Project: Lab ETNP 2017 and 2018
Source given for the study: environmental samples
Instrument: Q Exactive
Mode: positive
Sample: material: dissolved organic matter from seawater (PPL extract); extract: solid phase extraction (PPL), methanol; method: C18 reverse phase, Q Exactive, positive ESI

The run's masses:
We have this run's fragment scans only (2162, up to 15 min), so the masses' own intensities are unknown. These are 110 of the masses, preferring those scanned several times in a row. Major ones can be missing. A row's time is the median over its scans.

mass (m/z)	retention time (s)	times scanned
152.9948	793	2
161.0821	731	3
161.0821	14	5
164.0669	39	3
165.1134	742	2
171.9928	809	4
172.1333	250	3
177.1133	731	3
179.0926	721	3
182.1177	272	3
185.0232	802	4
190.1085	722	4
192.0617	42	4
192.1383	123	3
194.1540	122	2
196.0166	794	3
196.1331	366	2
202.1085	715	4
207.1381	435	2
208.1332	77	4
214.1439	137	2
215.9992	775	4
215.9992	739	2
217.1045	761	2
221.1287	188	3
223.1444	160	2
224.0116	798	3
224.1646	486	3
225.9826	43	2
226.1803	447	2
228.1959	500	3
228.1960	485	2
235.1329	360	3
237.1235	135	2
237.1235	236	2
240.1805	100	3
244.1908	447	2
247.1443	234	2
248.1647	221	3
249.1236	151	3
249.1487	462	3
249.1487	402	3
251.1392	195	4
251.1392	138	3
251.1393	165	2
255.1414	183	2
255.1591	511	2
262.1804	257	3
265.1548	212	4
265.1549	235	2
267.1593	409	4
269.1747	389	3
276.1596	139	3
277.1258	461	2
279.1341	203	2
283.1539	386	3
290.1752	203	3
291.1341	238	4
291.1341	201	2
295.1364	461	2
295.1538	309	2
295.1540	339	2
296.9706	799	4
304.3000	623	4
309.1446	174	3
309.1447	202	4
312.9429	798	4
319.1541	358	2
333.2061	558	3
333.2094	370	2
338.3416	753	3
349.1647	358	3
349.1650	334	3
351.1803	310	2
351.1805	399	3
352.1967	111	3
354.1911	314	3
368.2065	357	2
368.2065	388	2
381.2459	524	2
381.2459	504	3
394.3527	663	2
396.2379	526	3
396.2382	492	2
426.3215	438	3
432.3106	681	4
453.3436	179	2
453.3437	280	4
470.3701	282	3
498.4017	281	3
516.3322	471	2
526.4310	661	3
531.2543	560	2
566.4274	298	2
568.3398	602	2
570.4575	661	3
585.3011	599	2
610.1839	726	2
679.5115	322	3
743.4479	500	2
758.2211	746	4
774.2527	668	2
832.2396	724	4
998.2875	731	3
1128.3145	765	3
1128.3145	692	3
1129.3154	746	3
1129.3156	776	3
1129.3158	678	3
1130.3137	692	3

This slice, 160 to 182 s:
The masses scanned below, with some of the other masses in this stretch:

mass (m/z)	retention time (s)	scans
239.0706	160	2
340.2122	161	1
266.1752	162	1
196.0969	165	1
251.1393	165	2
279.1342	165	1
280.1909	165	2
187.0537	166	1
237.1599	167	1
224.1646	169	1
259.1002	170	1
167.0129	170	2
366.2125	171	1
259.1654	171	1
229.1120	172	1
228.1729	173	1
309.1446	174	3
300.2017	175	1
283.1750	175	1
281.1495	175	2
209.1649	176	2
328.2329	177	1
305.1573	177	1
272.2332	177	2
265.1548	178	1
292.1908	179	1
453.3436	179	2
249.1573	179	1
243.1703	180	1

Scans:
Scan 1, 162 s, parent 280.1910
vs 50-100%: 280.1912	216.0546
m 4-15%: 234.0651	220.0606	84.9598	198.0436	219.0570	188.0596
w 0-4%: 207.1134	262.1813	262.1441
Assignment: Tentative composition C16H26NO3+. This scan alone may not settle the call.

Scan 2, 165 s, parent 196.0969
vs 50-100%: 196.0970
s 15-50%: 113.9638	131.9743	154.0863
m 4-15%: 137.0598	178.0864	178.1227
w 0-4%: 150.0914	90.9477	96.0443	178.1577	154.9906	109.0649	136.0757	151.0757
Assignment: C10H14NO3+; most likely C10H13NO3 as [M+H]+. No structure assigned.

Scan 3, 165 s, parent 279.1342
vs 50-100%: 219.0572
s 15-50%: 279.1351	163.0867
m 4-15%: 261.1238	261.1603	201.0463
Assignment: The ion is C14H19N2O4+. This scan alone may not settle the call.

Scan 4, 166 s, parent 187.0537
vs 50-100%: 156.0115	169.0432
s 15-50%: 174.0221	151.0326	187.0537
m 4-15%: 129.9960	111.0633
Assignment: C7H11N2O2S+; most likely C7H10N2O2S as [M+H]+. No structure assigned. Estimated probability 0.99. Likely class: Azoles.
Fragment ions: 187.0537: precursor | 169.0432: C7H9N2OS+ (loss of H2O) | 156.0115: C6H6NO2S+ (loss of CH5N) | 151.0326: C7H7N2S+ (loss of 2 H2O) | 129.9960: C4H4NO2S+ (loss of C3H7N)
Structure candidates for C7H10N2O2S [M+H]+, most likely first: 47% 2-(1-hydroxyethyl)-N-methyl-1,3-thiazole-4-carboxamide, CNC(=O)c1csc(C(C)O)n1 | 53% none of these

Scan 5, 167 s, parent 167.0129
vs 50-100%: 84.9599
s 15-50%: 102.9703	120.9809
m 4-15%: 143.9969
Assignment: Likely inorganic or metal-containing ion. Estimated probability 0.80.

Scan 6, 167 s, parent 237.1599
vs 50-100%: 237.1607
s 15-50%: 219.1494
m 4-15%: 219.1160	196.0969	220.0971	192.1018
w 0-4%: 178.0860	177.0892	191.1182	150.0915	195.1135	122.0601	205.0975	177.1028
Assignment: The ion is C13H21N2O2+. Estimated probability 0.99.
Fragment ions: 237.1607: precursor | 219.1494: C13H19N2O+ (loss of H2O) | 195.1135: C10H15N2O2+ (loss of C3H6) | 192.1018: C11H14NO2+ (loss of C2H7N) | 191.1182: C11H15N2O+ (loss of C2H6O) | 178.0860: C10H12NO2+ (loss of C3H9N) | 177.1028: C10H13N2O+ (loss of C3H8O) | 150.0915: C9H12NO+ (loss of C4H9NO) | 122.0601: C7H8NO+

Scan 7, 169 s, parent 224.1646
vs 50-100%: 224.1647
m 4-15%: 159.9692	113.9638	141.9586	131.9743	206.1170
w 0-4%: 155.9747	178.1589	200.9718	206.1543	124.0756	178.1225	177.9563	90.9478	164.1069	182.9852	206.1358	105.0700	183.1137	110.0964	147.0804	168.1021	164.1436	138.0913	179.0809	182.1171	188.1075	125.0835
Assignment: The ion is C13H22NO2+. This scan alone may not settle the call.

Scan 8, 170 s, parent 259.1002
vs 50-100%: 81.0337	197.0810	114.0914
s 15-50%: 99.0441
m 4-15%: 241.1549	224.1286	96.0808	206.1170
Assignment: Small ions: 99.0441 C5H7O2+, 81.0337 C5H5O+.

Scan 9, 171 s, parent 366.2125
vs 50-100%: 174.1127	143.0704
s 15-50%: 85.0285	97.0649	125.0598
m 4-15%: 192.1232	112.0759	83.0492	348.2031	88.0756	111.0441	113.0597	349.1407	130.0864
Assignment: The ion is C16H32NO8+. Estimated probability 0.98. Likely class: Organooxygen compounds.
Fragment ions: 192.1232: C8H18NO4+ | 174.1127: C8H16NO3+ | 143.0704: C7H11O3+ | 130.0864: C6H12NO2+ | 125.0598: C7H9O2+ | 113.0597: C6H9O2+ | 112.0759: C6H10NO+ | 111.0441: C6H7O2+ | 97.0649: C6H9O+ | 88.0756: C4H10NO+ | 85.0285: C4H5O2+ | 83.0492: C5H7O+

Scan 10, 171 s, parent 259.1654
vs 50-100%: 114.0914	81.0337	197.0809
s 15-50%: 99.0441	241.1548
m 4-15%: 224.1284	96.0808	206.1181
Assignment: C12H23N2O4+; most likely C12H22N2O4 as [M+H]+. No structure assigned. Estimated probability 0.94.
Fragment ions: 241.1548: C12H21N2O3+ (loss of H2O) | 224.1284: C12H18NO3+ (loss of H2O + NH3) | 206.1181: C12H16NO2+ (loss of 2 H2O + NH3) | 114.0914: C6H12NO+ | 99.0441: C5H7O2+ | 96.0808: C6H10N+ | 81.0337: C5H5O+

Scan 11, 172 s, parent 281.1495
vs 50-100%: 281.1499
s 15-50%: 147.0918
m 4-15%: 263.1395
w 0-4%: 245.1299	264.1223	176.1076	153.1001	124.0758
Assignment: Tentative composition C14H21N2O4+. Estimated probability 0.80.
Fragment ions: 281.1499: precursor | 264.1223: C14H18NO4+ (loss of NH3) | 263.1395: C14H19N2O3+ (loss of H2O) | 176.1076: C11H14NO+ | 147.0918: C9H11N2+ | 124.0758: C7H10NO+

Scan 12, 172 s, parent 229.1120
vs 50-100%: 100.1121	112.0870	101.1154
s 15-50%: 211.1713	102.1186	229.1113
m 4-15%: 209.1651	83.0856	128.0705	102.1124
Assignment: Small ions: 112.0870 C5H10N3+, 100.1121 C6H14N+.

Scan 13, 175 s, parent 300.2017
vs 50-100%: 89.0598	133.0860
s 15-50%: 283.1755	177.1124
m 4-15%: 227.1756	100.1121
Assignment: Best structure, with high confidence: Hexaethylene glycol, OCCOCCOCCOCCOCCOCCO (C12H26O7, [M+NH4]+). Estimated probability 0.94. Likely class: Organooxygen compounds.
Fragment ions: 283.1755: C12H27O7+ (loss of NH3) | 133.0860: C6H13O3+ | 89.0598: C4H9O2+
Structure candidates for C12H26O7 [M+NH4]+, most likely first: 94% Hexaethylene glycol, OCCOCCOCCOCCOCCOCCO | 6% none of these

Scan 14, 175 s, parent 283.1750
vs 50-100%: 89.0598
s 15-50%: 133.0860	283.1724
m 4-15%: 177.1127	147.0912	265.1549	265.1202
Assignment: Comes out with scan 13, and the two masses fit one molecule, C12H26O7, as [M+NH4]+ there and [M+H]+ here. Formula C12H26O7, ion [M+H]+. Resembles Hexaethylene glycol (OCCOCCOCCOCCOCCOCCO) but not peak for peak; possibly an isomer. Class: Organic oxygen compounds > Organooxygen compounds.
Fragment ions: 283.1724: precursor | 177.1127: C8H17O4+ | 133.0860: C6H13O3+ | 89.0598: C4H9O2+

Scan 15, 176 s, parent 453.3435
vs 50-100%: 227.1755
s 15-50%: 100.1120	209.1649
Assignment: The ion is C24H45N4O4+. Estimated probability 0.91.
Fragment ions: 227.1755: C12H23N2O2+ | 209.1649: C12H21N2O+ | 100.1120: C6H14N+

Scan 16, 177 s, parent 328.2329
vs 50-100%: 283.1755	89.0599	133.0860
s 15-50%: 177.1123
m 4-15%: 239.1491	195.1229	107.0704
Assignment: Tentatively CCOCCOCCOCCOCCOCCOCCO (C14H30O7, [M+NH4]+). Estimated probability 0.63. Likely class: Organooxygen compounds.
Fragment ions: 283.1755: C12H27O7+ (loss of C2H7N) | 239.1491: C10H23O6+ (loss of C4H11NO) | 195.1229: C8H19O5+ | 177.1123: C8H17O4+ | 133.0860: C6H13O3+ | 107.0704: C4H11O3+ | 89.0599: C4H9O2+
Structure candidates for C14H30O7 [M+NH4]+, most likely first: 63% CCOCCOCCOCCOCCOCCOCCO | 37% none of these

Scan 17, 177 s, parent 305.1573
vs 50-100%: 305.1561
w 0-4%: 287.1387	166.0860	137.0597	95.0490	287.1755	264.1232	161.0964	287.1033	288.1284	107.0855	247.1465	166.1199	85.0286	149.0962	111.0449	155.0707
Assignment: Appears at about the same time as scan 13, and the two masses fit one molecule, C12H26O7, as [M+NH4]+ there and [M+Na]+ here. The ion is then C12H26NaO7+.

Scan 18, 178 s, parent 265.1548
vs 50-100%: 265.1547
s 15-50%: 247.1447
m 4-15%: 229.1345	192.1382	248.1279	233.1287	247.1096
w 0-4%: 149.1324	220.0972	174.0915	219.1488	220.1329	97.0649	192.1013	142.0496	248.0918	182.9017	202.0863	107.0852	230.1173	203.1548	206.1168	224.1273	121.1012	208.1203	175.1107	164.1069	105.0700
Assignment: The ion is C14H21N2O3+. Estimated probability 0.99.
Fragment ions: 265.1547: precursor | 248.1279: C14H18NO3+ (loss of NH3) | 247.1447: C14H19N2O2+ (loss of H2O) | 233.1287: C13H17N2O2+ (loss of CH4O) | 230.1173: C14H16NO2+ (loss of H2O + NH3) | 229.1345: C14H17N2O+ (loss of 2 H2O) | 224.1273: C12H18NO3+ (loss of C2H3N) | 220.1329: C13H18NO2+ (loss of CH3NO) | 220.0972: C12H14NO3+ (loss of C2H7N) | 219.1488: C13H19N2O+ (loss of CH2O2) | 206.1168: C12H16NO2+ (loss of C2H5NO) | 203.1548: C13H19N2+ (loss of CH2O3) | 202.0863: C12H12NO2+ | 192.1382: C12H18NO+ (loss of C2H3NO2) | 192.1013: C11H14NO2+ (loss of C3H7NO) | 174.0915: C11H12NO+ (loss of C3H9NO2) | 164.1069: C10H14NO+ | 149.1324: C11H17+ | 142.0496: C6H8NO3+ | 121.1012: C9H13+ | 107.0852: C8H11+ | 105.0700: C8H9+ | 97.0649: C6H9O+

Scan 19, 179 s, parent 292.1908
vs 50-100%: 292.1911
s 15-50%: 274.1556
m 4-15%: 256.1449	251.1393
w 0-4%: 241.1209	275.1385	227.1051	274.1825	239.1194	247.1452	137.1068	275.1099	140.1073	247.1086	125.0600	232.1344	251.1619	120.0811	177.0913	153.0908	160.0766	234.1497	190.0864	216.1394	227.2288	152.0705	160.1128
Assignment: Tentative composition C17H26NO3+.

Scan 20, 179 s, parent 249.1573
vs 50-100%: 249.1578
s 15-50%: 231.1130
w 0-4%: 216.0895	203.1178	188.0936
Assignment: Tentative composition C12H22N2NaO2+. This ion alone may not settle the call.

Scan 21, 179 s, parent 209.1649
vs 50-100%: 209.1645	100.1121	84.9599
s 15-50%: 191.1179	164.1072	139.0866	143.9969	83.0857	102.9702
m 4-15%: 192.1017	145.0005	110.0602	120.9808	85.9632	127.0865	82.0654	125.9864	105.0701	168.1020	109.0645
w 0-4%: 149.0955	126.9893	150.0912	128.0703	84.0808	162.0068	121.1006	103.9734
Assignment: The ion is C12H21N2O+.

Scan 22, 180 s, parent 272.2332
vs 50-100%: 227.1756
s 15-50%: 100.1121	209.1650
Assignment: Precursor loses C2H7N to 227.1756. Ranked ion formulas (unconfirmed): C14H30N3O2+, score 0.84. The first would be C14H29N3O2 as [M+H]+. Under C14H30N3O2+: assigned ions: 227.1756 C12H23N2O2+, 209.1650 C12H21N2O+, 100.1121 C6H14N+.

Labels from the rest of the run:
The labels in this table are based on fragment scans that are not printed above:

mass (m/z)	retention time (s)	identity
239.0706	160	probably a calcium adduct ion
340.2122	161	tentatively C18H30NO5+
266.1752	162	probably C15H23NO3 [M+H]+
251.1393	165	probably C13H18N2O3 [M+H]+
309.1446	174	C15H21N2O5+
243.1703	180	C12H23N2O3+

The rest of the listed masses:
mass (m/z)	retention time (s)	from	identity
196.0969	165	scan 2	probably C10H13NO3 [M+H]+
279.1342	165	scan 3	probably C14H19N2O4+
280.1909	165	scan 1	tentatively C16H26NO3+
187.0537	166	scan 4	probably C7H10N2O2S [M+H]+
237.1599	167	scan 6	C13H21N2O2+
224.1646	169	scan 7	probably C13H22NO2+
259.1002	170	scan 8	unlabelled
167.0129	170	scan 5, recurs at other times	probably an inorganic or metal-containing ion (perhaps background, or a peak's tail)
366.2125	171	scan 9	C16H32NO8+
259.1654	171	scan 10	probably C12H22N2O4 [M+H]+
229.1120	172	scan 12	unlabelled
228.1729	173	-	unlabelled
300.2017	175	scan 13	Hexaethylene glycol, C12H26O7 [M+NH4]+, usually a lab contaminant
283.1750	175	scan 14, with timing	probably [M+H]+ of the molecule that gives 300.2017 (Hexaethylene glycol), usually a lab contaminant
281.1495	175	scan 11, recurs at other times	tentatively C14H21N2O4+ (perhaps background, or a peak's tail)
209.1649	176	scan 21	probably C12H21N2O+
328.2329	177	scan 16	tentatively CCOCCOCCOCCOCCOCCOCCO, C14H30O7 [M+NH4]+, usually a lab contaminant
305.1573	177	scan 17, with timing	probably [M+Na]+ of the molecule that gives 300.2017 (Hexaethylene glycol), usually a lab contaminant
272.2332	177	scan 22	unlabelled
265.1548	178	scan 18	C14H21N2O3+
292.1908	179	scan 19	tentatively C17H26NO3+
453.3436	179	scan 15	C24H45N4O4+
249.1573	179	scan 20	tentatively C12H22N2NaO2+

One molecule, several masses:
- At 175 s, 3 masses probably come from one molecule, Hexaethylene glycol (C12H26O7), usually a lab contaminant: 300.2017 [M+NH4]+, 283.1750 [M+H]+ and 305.1573 [M+Na]+.